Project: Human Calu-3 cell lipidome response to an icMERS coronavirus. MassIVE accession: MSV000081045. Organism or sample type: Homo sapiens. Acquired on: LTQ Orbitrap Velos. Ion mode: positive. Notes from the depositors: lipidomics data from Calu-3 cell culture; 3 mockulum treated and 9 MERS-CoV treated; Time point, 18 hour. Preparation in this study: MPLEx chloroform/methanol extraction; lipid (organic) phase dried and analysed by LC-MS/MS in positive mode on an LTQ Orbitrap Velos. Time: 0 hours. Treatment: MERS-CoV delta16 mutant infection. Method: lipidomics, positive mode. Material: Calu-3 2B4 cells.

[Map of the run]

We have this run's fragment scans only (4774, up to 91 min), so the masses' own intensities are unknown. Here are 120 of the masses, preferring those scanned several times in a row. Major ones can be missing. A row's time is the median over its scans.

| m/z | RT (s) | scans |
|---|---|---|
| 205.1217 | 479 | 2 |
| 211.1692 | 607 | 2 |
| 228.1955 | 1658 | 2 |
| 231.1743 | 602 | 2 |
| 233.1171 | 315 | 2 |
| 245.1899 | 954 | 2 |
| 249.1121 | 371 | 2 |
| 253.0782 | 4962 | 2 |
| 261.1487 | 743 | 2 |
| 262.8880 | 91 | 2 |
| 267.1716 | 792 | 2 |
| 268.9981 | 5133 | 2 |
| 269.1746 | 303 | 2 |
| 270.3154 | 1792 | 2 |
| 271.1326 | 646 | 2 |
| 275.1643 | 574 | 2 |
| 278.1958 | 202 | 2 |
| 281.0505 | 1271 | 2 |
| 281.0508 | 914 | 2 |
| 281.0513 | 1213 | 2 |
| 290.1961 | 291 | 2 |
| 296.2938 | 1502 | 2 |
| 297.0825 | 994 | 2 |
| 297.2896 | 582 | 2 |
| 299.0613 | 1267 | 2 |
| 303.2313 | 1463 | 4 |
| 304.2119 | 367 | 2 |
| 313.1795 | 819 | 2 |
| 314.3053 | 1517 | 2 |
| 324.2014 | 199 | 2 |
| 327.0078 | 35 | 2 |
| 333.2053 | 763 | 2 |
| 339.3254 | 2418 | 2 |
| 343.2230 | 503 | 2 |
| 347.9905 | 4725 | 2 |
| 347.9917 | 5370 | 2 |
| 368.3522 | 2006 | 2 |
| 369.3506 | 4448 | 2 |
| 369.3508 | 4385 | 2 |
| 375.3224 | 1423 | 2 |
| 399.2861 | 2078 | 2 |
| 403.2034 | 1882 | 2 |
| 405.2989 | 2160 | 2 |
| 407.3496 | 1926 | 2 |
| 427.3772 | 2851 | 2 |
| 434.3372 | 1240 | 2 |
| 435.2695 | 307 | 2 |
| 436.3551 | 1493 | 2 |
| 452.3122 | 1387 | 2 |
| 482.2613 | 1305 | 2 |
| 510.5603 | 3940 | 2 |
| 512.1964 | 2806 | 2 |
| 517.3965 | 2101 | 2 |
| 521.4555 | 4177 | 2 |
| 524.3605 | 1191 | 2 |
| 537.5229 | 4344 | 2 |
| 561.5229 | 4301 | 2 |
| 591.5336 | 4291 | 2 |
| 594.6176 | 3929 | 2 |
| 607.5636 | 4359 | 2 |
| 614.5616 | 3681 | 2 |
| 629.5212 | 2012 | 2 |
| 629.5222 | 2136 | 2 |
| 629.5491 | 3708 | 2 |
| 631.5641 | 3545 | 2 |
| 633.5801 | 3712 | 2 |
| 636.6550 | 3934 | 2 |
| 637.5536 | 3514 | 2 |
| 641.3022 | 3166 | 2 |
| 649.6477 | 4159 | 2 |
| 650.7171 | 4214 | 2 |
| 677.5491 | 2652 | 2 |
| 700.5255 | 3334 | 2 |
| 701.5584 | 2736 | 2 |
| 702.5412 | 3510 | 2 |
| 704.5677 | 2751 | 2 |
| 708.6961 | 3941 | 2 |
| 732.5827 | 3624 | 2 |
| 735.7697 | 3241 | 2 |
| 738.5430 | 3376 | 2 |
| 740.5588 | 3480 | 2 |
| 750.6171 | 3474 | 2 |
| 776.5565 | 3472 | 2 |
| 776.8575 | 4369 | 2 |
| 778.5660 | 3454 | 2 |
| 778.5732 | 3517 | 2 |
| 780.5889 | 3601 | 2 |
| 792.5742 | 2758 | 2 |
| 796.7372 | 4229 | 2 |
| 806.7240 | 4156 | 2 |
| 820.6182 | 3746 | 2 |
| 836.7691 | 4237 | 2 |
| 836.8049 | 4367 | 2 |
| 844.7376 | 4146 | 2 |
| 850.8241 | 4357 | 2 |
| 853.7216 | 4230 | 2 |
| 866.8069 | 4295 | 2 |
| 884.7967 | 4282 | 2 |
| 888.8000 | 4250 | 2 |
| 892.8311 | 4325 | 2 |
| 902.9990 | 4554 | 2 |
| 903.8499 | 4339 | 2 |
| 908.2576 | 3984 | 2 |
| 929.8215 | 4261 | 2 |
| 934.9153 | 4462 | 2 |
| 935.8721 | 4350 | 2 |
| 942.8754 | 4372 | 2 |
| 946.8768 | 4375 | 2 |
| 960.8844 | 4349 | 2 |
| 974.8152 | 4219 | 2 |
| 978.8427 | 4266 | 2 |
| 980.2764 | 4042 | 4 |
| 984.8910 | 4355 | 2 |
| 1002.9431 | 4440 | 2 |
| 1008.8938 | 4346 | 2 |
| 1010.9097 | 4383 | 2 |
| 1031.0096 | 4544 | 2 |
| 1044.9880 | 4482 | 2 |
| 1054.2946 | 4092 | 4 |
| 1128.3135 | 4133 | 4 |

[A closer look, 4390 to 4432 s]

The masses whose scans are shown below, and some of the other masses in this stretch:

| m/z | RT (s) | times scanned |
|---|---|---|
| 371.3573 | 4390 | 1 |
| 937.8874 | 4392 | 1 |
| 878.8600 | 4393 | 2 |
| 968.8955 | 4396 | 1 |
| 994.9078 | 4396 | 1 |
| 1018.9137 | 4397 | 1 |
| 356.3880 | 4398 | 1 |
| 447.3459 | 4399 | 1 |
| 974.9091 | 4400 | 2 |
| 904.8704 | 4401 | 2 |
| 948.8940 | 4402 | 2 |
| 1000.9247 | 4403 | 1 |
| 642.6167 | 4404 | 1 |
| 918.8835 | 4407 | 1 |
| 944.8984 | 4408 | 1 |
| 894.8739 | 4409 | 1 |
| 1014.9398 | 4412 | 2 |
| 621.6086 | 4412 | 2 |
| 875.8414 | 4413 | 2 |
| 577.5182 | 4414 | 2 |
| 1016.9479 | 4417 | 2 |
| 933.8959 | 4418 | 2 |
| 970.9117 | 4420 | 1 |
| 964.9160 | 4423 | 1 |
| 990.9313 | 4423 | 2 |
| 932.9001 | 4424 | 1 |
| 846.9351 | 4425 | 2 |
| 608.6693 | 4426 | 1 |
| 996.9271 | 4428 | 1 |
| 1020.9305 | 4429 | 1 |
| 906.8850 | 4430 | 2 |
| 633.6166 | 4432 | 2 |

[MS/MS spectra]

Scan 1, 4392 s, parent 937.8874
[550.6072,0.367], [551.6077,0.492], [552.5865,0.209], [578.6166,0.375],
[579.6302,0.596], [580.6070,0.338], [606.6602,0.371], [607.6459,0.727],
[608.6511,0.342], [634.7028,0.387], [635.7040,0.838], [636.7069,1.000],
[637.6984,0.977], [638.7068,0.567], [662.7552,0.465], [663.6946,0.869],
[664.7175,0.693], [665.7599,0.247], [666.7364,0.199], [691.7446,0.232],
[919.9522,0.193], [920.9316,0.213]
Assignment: Ion formula probably C58H117N2O6+. This ion alone may not settle the call.

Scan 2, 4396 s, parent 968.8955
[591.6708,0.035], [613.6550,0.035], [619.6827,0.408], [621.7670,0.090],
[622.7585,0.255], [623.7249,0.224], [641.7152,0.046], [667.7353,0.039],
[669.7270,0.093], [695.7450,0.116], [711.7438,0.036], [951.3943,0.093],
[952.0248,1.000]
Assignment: Ion formula probably C63H118NO5+. This scan alone may not settle the call.

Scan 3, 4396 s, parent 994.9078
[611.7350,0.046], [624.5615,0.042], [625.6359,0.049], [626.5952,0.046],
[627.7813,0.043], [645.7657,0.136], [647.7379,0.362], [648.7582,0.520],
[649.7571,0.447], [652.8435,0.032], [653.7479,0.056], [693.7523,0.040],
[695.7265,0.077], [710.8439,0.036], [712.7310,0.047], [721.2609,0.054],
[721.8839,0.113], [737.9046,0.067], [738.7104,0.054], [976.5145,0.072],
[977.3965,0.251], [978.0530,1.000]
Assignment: Ion formula probably C65H118NO5+. What was isolated is the M+2 isotope of that ion.

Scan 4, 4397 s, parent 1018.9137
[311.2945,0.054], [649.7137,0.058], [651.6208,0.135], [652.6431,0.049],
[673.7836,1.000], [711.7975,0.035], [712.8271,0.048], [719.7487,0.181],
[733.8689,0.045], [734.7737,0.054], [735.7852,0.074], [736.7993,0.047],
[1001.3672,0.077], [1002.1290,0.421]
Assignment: Ion formula probably C67H120NO5+. This scan alone may not settle the call.

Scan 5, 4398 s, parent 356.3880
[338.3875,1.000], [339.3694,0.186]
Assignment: Ion formula probably C23H50NO+. This scan alone may not settle the call. Some main peaks are unassigned, so the spectrum may be mixed.

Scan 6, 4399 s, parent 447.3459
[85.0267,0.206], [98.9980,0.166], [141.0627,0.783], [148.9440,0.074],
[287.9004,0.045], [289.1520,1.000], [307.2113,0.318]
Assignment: Ion formula probably C28H47O4+. This scan alone may not settle the call. Some main peaks are unassigned, so the spectrum may be mixed.

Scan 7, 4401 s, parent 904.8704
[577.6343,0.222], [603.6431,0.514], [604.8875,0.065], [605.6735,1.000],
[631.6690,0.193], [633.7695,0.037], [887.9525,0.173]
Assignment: Ion formula probably C58H114NO5+. This scan alone may not settle the call.

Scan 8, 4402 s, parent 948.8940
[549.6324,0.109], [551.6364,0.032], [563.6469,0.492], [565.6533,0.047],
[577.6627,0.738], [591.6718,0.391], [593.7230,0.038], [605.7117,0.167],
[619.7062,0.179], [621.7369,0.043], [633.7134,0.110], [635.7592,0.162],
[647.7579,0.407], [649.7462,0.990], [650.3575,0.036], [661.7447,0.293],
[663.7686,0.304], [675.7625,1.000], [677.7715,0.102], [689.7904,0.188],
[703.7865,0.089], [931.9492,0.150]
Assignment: Ion formula C60H118NO6+; adduct and structure open. Confidence 0.94. Class: Glycerolipids.
Annotated peaks:
m/z 689.7904 C49H101+
m/z 577.6627 C41H85+
m/z 563.6469 C40H83+
m/z 549.6324 C39H81+

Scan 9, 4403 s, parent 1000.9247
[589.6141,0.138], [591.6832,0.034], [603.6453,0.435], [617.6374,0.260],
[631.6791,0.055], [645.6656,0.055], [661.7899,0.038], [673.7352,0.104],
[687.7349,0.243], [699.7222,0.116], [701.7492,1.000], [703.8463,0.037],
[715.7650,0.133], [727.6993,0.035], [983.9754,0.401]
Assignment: Ion formula C64H122NO6+; adduct and structure open.

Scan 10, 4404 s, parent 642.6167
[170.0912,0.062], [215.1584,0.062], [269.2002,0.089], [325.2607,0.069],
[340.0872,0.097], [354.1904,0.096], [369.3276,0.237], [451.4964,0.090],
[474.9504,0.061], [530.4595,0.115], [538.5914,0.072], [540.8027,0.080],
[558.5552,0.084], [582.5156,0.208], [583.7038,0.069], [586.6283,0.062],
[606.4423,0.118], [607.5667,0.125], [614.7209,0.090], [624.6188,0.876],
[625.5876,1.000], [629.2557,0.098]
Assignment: Ion formula probably C43H80NO2+. This scan alone may not settle the call.

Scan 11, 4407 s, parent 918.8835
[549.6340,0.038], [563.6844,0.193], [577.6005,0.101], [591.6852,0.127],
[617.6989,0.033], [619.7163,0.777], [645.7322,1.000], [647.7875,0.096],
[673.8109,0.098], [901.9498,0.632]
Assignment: Ion formula probably C59H116NO5+. This scan alone may not settle the call.

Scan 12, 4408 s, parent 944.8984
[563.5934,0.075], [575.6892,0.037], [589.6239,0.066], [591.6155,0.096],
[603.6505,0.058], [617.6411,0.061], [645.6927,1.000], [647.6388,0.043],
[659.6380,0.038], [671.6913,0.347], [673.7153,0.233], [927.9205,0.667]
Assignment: Ion formula probably C61H118NO5+. This scan alone may not settle the call. Confidence 0.72.
Annotated peaks:
m/z 645.6927 C45H89O+

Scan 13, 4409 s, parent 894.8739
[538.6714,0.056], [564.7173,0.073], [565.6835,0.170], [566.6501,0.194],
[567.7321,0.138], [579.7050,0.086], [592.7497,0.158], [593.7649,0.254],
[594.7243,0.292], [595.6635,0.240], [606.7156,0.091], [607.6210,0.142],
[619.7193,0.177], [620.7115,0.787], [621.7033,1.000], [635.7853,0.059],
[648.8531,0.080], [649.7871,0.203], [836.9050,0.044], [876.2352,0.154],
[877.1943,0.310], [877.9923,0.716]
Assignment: Ion formula probably C57H114NO5+. What was isolated is the M+2 isotope of that ion.

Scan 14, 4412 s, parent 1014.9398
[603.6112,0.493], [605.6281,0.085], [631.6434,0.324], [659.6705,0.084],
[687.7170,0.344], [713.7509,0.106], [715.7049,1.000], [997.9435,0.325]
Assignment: Ion formula probably C65H124NO6+.

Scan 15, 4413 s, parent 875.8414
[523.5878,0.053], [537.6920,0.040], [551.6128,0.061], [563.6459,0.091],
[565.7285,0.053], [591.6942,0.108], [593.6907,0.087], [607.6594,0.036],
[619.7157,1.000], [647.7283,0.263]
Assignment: Ion formula C57H111O5+; adduct and structure open. This scan alone may not settle the call.

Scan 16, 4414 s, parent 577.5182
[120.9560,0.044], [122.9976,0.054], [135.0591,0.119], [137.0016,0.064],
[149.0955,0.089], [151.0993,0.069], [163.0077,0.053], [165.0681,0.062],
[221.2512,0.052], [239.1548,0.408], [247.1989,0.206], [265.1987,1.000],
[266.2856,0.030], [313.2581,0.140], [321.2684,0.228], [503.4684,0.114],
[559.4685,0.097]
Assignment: Ion formula probably C37H69O4+. This scan alone may not settle the call. Some main peaks are unassigned, so the spectrum may be mixed.

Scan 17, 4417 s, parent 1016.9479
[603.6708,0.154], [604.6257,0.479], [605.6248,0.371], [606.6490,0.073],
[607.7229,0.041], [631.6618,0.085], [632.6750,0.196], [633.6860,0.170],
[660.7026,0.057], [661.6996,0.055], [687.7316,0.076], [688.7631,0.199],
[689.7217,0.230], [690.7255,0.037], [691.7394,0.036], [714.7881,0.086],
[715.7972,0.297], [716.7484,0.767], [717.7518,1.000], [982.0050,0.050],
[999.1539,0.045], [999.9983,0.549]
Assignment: Ion formula probably C65H124NO6+. What was isolated is the M+2 isotope of that ion.

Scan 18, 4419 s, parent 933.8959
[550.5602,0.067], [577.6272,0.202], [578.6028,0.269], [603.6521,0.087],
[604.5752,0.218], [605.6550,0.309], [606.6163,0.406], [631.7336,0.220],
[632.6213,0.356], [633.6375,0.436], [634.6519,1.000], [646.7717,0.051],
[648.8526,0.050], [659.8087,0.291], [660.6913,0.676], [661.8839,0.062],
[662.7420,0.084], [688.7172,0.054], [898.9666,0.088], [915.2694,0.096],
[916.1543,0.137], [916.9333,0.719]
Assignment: Ion formula probably C59H117N2O5+. This scan alone may not settle the call. Confidence 0.75.
Annotated peaks:
m/z 634.6519 C42H84NO2+
m/z 606.6163 C40H80NO2+
m/z 603.6521 C41H83N2+
m/z 577.6272 C40H81O+

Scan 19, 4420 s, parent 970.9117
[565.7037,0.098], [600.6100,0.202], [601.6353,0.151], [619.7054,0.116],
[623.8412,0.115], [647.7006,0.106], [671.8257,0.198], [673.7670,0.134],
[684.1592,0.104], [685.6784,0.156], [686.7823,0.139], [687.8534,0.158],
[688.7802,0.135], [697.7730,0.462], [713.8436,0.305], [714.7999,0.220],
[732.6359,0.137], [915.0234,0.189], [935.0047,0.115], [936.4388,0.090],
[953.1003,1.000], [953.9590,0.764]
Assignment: Ion formula probably C63H120NO5+. This scan alone may not settle the call.

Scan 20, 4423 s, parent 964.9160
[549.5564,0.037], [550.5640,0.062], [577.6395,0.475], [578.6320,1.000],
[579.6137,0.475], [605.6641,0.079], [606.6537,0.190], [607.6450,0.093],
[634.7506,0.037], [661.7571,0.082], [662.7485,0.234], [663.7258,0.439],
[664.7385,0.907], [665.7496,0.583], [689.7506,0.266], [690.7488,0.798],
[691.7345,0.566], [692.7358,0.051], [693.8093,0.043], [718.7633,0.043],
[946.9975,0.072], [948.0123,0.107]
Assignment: Ion formula probably C61H120NO6+. What was isolated is the M+2 isotope of that ion.

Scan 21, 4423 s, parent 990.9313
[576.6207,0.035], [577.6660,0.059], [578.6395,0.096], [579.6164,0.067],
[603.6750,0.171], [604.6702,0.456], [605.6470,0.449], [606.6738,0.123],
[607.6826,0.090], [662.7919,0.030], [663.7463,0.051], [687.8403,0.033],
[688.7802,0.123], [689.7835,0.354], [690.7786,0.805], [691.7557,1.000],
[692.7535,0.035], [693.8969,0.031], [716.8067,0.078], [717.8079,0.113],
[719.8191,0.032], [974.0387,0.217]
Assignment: Ion formula probably C63H122NO6+. What was isolated is the M+2 isotope of that ion.

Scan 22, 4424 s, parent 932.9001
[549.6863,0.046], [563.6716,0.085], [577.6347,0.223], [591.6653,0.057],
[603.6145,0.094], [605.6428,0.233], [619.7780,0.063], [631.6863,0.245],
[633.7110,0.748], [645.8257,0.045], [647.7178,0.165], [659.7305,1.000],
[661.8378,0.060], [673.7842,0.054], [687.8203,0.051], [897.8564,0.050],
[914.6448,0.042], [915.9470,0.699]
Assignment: Ion formula probably C60H118NO5+. This scan alone may not settle the call.

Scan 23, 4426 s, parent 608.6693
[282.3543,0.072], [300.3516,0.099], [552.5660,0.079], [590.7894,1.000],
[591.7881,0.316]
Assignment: Ion formula probably C41H86NO+.

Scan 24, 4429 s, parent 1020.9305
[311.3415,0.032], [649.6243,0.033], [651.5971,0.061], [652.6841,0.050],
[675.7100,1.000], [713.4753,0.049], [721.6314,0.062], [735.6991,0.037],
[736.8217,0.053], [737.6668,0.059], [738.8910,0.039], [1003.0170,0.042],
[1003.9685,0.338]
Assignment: Ion formula probably C67H122NO5+. This scan alone may not settle the call.

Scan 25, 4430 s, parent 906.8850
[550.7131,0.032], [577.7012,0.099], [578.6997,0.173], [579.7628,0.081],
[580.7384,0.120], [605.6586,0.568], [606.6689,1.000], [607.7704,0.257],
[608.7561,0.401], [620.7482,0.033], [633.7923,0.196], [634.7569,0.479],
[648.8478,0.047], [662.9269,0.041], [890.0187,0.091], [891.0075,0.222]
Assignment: Ion formula probably C58H116NO5+. This scan alone may not settle the call.

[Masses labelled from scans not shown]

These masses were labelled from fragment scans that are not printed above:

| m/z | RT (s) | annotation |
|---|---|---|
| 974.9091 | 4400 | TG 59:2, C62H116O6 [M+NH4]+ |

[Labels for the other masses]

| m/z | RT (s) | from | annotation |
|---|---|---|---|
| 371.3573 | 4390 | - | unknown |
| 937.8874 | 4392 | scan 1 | tentatively C58H117N2O6+ |
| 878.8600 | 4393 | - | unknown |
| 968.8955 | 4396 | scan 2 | tentatively C63H118NO5+ |
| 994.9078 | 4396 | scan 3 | perhaps an isotope peak of C65H118NO5+ |
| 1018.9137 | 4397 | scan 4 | tentatively C67H120NO5+ |
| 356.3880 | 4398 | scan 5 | tentatively C23H50NO+ (the spectrum may be mixed) |
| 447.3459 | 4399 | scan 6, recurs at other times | tentatively C28H47O4+ (the spectrum may be mixed) (perhaps background, or a peak's tail) |
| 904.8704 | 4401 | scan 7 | tentatively C58H114NO5+ |
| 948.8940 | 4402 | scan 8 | C60H118NO6+ |
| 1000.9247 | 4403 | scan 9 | probably C64H122NO6+ |
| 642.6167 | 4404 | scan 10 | tentatively C43H80NO2+ |
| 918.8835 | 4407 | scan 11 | tentatively C59H116NO5+ |
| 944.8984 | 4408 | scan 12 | tentatively C61H118NO5+ |
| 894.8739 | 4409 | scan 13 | perhaps an isotope peak of C57H114NO5+ |
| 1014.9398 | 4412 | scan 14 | tentatively C65H124NO6+ |
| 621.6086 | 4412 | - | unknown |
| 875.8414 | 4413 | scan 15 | probably C57H111O5+ |
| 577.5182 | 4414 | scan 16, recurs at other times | tentatively C37H69O4+ (the spectrum may be mixed) (perhaps background, or a peak's tail) |
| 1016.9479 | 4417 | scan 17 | perhaps an isotope peak of C65H124NO6+ |
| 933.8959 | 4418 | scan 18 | tentatively C59H117N2O5+ |
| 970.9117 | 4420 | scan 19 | tentatively C63H120NO5+ |
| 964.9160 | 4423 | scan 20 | perhaps an isotope peak of C61H120NO6+ |
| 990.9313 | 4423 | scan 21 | perhaps an isotope peak of C63H122NO6+ |
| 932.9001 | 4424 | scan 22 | tentatively C60H118NO5+ |
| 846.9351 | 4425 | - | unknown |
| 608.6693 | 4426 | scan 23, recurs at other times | tentatively C41H86NO+ (perhaps background, or a peak's tail) |
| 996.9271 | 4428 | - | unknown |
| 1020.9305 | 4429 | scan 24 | tentatively C67H122NO5+ |
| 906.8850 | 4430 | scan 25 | tentatively C58H116NO5+ |
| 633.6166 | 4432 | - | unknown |